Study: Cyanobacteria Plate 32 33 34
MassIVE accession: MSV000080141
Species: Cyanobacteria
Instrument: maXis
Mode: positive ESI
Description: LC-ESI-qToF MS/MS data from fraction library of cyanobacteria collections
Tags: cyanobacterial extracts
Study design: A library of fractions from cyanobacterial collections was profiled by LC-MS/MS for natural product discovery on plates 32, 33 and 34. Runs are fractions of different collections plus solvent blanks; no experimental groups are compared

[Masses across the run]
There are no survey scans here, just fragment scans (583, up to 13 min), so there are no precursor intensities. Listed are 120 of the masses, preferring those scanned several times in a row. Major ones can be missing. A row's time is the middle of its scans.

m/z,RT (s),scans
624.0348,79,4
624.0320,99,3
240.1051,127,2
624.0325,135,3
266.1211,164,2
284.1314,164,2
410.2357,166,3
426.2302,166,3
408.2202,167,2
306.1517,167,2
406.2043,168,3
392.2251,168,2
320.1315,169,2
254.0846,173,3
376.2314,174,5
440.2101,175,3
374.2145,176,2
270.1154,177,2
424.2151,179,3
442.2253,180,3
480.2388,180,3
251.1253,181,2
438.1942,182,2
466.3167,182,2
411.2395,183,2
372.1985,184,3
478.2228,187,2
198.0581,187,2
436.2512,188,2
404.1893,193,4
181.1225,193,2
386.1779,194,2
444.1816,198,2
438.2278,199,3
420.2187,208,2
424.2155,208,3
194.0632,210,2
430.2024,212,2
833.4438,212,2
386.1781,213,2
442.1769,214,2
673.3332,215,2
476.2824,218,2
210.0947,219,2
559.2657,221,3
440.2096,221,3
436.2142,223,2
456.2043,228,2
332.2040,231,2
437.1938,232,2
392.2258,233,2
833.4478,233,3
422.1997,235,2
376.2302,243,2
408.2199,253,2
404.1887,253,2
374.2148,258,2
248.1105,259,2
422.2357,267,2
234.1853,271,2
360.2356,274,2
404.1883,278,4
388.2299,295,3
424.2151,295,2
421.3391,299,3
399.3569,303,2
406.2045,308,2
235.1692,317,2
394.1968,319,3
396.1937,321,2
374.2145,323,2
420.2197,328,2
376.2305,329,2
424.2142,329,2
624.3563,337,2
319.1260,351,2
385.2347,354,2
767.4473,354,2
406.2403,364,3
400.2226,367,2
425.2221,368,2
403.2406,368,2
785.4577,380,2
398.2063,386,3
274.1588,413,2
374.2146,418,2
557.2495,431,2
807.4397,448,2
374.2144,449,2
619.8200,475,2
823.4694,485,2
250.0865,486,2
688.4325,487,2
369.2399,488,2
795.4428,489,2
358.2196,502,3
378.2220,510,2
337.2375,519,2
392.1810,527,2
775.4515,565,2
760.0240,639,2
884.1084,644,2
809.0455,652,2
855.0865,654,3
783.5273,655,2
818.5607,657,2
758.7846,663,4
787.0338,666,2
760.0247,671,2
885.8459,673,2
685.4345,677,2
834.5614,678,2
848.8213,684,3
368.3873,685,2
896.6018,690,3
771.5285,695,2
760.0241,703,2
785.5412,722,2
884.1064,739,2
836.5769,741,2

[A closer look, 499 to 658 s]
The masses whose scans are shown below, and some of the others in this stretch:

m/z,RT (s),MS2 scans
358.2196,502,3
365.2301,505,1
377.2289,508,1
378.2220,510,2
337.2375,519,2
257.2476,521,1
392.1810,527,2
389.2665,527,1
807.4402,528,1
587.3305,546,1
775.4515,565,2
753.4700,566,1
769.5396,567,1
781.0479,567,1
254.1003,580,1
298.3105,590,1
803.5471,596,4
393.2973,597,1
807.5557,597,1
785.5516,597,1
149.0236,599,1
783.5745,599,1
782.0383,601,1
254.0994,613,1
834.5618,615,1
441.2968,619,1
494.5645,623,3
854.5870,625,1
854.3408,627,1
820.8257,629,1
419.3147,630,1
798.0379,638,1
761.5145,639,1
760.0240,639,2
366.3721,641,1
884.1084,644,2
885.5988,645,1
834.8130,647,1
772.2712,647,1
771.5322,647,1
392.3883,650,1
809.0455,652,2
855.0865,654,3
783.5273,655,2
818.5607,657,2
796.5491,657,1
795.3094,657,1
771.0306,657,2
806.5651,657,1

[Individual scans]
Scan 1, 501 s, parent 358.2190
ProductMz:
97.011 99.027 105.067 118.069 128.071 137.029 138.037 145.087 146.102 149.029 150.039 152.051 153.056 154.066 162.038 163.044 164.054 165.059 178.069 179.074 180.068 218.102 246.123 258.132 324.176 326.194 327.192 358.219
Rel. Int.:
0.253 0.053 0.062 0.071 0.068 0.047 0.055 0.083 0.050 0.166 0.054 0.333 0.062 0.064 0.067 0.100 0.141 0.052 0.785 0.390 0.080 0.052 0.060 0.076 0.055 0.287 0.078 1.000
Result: Ion formula probably C22H32NOS+. (p = 0.56).
Peaks: m/z 358.219 C22H32NOS+ (precursor); m/z 326.194 C21H28NS+; m/z 324.176 C21H26NS+; m/z 258.132 C16H20NS+; m/z 178.069 C10H12NS+; m/z 164.054 C9H10NS+; m/z 163.044 C9H9NS+•; m/z 162.038 C9H8NS+; m/z 154.066 C11H8N+; m/z 149.029 C8H7NS+•; m/z 138.037 C7H8NS+; m/z 118.069 C5H12NS+; m/z 99.027 C5H7S+; m/z 97.011 C5H5S+
Possible structures for C22H31NOS [M+H]+ (probability): 0.12 C=CCC(CCC=CC=CCCC=Cc1csc(C2CC2C)n1)OC (in silico); 0.88 other

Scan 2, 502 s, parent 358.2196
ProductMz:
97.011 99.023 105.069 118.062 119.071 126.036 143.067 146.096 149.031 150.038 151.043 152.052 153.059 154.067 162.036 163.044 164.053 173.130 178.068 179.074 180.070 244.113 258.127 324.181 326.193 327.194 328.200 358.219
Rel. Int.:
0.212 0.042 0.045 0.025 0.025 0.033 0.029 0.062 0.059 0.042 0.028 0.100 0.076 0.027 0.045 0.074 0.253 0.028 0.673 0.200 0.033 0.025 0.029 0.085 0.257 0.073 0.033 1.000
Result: Ion formula probably C22H32NOS+. (p = 0.56).
Peaks: m/z 358.219 C22H32NOS+ (precursor); m/z 326.193 C21H28NS+; m/z 178.068 C10H12NS+; m/z 164.053 C9H10NS+; m/z 162.036 C9H8NS+; m/z 150.038 C8H8NS+; m/z 146.096 C10H12N+; m/z 105.069 C8H9+; m/z 97.011 C5H5S+
Possible structures for C22H31NOS [M+H]+ (probability): 0.12 C=CCC(CCC=CC=CCCC=Cc1csc(C2CC2C)n1)OC (in silico); 0.88 other

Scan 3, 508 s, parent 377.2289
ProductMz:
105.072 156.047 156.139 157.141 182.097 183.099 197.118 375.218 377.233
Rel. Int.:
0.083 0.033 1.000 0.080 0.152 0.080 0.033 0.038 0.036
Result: Formula candidates: C17H33N2O7+ 0.56. Assuming C17H33N2O7+: fragment formulas: 183.099 C5H15N2O5+, 182.097 C13H12N+, 156.139 C9H18NO+. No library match.

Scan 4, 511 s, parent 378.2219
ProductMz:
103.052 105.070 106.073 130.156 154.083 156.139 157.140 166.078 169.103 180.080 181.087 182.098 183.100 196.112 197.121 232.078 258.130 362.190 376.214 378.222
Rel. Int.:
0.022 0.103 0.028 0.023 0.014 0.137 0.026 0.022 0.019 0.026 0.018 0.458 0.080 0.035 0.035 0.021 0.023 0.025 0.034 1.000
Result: Composition C28H28N+; not identified further. A better scan would help confirm this.

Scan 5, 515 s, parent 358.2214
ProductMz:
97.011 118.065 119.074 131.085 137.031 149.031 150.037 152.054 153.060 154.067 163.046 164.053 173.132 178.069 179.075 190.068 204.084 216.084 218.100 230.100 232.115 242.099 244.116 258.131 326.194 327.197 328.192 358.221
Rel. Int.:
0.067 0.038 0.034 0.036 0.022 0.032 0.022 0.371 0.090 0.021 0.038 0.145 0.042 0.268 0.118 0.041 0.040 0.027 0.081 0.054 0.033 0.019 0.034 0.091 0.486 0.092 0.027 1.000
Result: C22H32NOS+; most likely C22H31NOS as [M+H]+. No structure assigned. (p = 0.80).
Peaks: m/z 358.221 C22H32NOS+ (precursor); m/z 326.194 C21H28NS+; m/z 258.131 C16H20NS+; m/z 244.116 C15H18NS+; m/z 232.115 C14H18NS+; m/z 230.100 C14H16NS+; m/z 218.100 C13H16NS+; m/z 216.084 C13H14NS+; m/z 204.084 C12H14NS+; m/z 190.068 C11H12NS+; m/z 179.075 C10H13NS+•; m/z 178.069 C10H12NS+; m/z 173.132 C13H17+; m/z 164.053 C9H10NS+; m/z 150.037 C8H8NS+; m/z 131.085 C10H11+; m/z 118.065 C8H8N+; m/z 97.011 C5H5S+
Possible structures for C22H31NOS [M+H]+ (probability): 0.11 C=CCC(CCC=CC=CCCC=Cc1csc(C2CC2C)n1)OC (in silico); 0.10 C=CCC(O)CCC(C)=CC=CCCC=Cc1csc(C2CC2C)n1; 0.79 other

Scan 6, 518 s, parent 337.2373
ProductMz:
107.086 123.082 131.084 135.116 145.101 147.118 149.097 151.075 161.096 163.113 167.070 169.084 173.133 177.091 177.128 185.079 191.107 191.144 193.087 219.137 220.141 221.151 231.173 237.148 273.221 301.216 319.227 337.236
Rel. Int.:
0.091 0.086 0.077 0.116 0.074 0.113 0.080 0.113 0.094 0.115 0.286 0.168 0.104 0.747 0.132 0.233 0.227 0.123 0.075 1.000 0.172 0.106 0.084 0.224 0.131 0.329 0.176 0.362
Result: Composition C20H33O4+; not identified further. (p = 1.00).
Peaks: m/z 337.236 C20H33O4+ (precursor); m/z 319.227 C20H31O3+; m/z 301.216 C20H29O2+; m/z 273.221 C19H29O+; m/z 237.148 C14H21O3+; m/z 231.173 C16H23O+; m/z 219.137 C14H19O2+; m/z 193.087 C11H13O3+; m/z 191.144 C13H19O+; m/z 191.107 C12H15O2+; m/z 185.079 C9H13O4+; m/z 177.128 C12H17O+; m/z 177.091 C11H13O2+; m/z 173.133 C13H17+; m/z 167.070 C9H11O3+; m/z 163.113 C11H15O+; m/z 161.096 C11H13O+; m/z 151.075 C9H11O2+; m/z 149.097 C10H13O+; m/z 145.101 C11H13+; m/z 135.116 C10H15+; m/z 107.086 C8H11+

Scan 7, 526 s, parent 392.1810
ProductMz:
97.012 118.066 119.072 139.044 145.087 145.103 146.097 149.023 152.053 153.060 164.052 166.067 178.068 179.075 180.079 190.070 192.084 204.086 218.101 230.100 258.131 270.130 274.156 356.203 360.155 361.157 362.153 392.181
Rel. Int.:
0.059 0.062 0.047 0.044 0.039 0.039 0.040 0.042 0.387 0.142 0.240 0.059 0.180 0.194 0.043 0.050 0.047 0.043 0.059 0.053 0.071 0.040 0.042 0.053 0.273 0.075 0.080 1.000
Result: Neutral losses: CH4O to 360.155, HCl to 356.203. Low-mass fragments fit 146.097 C10H12N+, 118.066 C8H8N+. Formula candidates: C22H31ClNOS+ 0.11. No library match.

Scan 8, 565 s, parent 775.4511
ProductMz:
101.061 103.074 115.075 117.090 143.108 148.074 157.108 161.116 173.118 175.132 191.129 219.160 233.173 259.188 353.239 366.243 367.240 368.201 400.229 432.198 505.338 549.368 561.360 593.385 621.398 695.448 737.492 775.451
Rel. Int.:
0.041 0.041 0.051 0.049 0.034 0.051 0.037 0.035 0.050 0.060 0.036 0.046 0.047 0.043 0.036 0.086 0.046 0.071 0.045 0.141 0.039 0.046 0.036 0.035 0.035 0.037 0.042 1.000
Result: Low-mass fragments fit 143.108 C8H15O2+. No formula scored well. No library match.

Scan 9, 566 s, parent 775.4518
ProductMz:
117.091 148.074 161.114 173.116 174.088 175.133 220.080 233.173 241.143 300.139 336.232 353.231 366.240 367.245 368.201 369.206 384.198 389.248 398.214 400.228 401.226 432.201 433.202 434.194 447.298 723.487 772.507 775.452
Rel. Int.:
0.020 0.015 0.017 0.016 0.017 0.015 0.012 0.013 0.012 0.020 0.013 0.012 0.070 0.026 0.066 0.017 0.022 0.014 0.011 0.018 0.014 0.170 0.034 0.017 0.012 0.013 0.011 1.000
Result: Low-mass fragments fit 117.091 C6H13O2+. No formula scored well. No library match.

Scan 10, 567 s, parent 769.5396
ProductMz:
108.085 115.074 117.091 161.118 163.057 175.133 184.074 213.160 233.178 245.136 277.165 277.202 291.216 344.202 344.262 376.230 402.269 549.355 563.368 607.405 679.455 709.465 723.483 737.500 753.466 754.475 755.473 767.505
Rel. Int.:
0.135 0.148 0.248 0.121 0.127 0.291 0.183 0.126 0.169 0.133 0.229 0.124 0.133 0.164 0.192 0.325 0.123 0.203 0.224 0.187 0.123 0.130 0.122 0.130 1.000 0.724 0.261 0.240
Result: Low-mass fragments fit 161.118 C8H17O3+. No formula scored well. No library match.

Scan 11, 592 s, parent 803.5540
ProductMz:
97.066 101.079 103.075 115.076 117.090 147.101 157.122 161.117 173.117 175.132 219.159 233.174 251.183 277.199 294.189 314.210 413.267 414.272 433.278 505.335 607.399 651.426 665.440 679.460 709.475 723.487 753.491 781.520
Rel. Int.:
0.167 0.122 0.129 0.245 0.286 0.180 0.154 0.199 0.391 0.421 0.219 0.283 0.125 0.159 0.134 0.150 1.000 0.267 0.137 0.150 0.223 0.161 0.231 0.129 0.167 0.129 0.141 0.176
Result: Low-mass fragments fit 115.076 C6H11O2+. No formula scored well. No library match.

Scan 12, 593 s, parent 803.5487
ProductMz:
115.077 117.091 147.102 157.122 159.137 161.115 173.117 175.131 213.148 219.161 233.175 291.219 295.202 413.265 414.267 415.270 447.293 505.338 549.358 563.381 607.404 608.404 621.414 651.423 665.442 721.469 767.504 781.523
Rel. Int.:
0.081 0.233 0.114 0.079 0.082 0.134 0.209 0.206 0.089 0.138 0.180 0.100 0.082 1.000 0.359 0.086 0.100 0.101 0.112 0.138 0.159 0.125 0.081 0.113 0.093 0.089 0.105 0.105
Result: Ion formula probably C48H76NaO8+. A better scan would help confirm this. (p = 0.67).
Peaks: m/z 413.265 C24H38NaO4+; m/z 295.202 C19H28NaO+; m/z 233.175 C12H25O4+; m/z 213.148 C12H21O3+; m/z 173.117 C9H17O3+; m/z 159.137 C9H19O2+; m/z 157.122 C9H17O2+; m/z 147.102 C7H15O3+; m/z 117.091 C6H13O2+

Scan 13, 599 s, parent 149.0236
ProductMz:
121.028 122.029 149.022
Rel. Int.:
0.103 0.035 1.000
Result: Composition C8H5O3+; not identified further. (p = 1.00).
Peaks: m/z 149.022 C8H5O3+ (precursor); m/z 121.028 C7H5O2+

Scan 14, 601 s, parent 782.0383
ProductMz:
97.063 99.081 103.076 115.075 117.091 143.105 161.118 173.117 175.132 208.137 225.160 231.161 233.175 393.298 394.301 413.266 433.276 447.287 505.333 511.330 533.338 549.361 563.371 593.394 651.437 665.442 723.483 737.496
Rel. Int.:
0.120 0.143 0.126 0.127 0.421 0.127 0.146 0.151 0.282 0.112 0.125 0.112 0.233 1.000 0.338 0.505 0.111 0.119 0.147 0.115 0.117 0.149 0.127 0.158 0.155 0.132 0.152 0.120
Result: Low-mass fragments fit 161.118 C8H17O3+, 103.076 C5H11O2+, 99.081 C6H11O+. No formula scored well. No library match.

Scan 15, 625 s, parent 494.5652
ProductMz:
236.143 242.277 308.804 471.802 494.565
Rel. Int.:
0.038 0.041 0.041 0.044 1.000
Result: Ion formula probably C34H72N+. A better scan would help confirm this.

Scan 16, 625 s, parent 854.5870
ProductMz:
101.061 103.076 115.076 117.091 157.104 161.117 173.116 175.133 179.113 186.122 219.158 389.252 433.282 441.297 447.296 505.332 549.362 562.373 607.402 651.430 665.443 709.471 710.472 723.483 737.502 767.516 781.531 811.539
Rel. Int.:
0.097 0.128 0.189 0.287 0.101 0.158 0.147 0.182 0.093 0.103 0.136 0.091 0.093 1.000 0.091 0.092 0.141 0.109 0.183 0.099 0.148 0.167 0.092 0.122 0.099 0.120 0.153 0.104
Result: Low-mass fragments fit 115.076 C6H11O2+, 103.076 C5H11O2+, 101.061 C5H9O2+. No formula scored well. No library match.

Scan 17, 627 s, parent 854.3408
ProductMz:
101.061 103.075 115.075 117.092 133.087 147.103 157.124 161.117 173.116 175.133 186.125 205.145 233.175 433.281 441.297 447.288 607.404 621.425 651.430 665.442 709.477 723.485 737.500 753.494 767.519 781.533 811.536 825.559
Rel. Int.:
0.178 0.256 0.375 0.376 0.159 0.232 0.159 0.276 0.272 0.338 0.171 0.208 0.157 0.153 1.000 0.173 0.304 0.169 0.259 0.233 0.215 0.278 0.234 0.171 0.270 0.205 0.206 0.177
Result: Low-mass fragments fit 117.092 C6H13O2+, 101.061 C5H9O2+. No formula scored well. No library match.

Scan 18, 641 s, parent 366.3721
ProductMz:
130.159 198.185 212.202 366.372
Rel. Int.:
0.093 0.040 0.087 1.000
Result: Composition C24H48NO+; not identified further. (p = 0.97).
Peaks: m/z 366.372 C24H48NO+ (precursor); m/z 212.202 C13H26NO+; m/z 198.185 C12H24NO+; m/z 130.159 C8H20N+
Possible structures for C24H47NO [M+H]+ (probability): 0.16 N,N-dibutylhexadec-15-enamide, C=CCCCCCCCCCCCCCC(=O)N(CCCC)CCCC; 0.84 other

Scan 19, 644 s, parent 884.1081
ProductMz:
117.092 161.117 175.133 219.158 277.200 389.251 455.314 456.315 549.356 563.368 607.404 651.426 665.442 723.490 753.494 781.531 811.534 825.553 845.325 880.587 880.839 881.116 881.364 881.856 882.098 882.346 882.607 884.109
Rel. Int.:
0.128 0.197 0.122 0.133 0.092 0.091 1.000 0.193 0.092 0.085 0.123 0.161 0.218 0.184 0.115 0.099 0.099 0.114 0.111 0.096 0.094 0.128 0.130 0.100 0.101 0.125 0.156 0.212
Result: Low-mass fragments fit 117.092 C6H13O2+. No formula scored well. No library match.

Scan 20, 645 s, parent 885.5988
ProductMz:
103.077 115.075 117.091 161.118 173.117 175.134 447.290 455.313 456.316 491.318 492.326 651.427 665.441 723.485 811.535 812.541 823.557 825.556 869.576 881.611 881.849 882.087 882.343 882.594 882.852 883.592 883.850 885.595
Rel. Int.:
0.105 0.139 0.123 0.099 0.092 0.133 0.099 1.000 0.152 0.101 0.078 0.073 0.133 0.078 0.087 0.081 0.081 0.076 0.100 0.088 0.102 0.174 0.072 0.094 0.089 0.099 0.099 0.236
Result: Low-mass fragments fit 161.118 C8H17O3+, 117.091 C6H13O2+. No formula scored well. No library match.

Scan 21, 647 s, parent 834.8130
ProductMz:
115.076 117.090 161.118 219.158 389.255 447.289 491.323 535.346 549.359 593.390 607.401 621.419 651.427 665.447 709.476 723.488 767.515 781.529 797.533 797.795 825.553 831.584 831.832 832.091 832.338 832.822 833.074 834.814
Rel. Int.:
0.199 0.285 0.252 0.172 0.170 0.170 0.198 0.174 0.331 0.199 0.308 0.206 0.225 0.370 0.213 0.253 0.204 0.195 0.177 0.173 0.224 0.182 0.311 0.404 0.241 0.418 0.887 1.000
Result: Low-mass fragments fit 115.076 C6H11O2+. No formula scored well. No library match.

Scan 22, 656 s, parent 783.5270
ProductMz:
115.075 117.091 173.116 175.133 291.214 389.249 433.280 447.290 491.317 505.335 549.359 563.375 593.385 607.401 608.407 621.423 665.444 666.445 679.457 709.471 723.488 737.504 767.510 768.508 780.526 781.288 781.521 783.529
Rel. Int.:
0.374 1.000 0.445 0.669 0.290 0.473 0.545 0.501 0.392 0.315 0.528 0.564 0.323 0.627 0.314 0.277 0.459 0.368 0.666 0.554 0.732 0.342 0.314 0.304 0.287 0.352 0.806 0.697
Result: No formula scored well. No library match.

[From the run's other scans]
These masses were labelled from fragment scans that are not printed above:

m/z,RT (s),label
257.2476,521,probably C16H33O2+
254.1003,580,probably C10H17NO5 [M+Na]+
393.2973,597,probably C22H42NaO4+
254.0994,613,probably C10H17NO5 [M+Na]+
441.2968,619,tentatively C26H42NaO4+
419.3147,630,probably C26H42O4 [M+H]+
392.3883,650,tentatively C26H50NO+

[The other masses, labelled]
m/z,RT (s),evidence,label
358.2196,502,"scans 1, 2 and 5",probably C22H31NOS [M+H]+
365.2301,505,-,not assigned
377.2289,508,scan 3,not assigned
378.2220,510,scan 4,probably C28H28N+
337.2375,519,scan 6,C20H33O4+
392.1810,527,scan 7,not assigned
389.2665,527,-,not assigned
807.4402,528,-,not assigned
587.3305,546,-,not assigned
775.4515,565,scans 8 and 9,not assigned
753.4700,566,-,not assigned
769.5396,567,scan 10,not assigned
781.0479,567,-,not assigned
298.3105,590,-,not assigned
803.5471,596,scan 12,tentatively C48H76NaO8+
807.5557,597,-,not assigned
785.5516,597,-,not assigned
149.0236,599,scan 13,C8H5O3+
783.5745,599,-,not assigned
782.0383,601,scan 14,not assigned
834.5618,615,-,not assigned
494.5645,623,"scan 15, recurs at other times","tentatively C34H72N+ (perhaps background, or a peak's tail)"
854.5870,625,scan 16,not assigned
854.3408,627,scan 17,not assigned
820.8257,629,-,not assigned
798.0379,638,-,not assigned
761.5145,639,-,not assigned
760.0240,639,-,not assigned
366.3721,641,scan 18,C24H48NO+
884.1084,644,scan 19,not assigned
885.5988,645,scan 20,not assigned
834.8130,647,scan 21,not assigned
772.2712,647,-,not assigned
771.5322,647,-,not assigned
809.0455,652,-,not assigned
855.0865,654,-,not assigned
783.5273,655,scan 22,not assigned
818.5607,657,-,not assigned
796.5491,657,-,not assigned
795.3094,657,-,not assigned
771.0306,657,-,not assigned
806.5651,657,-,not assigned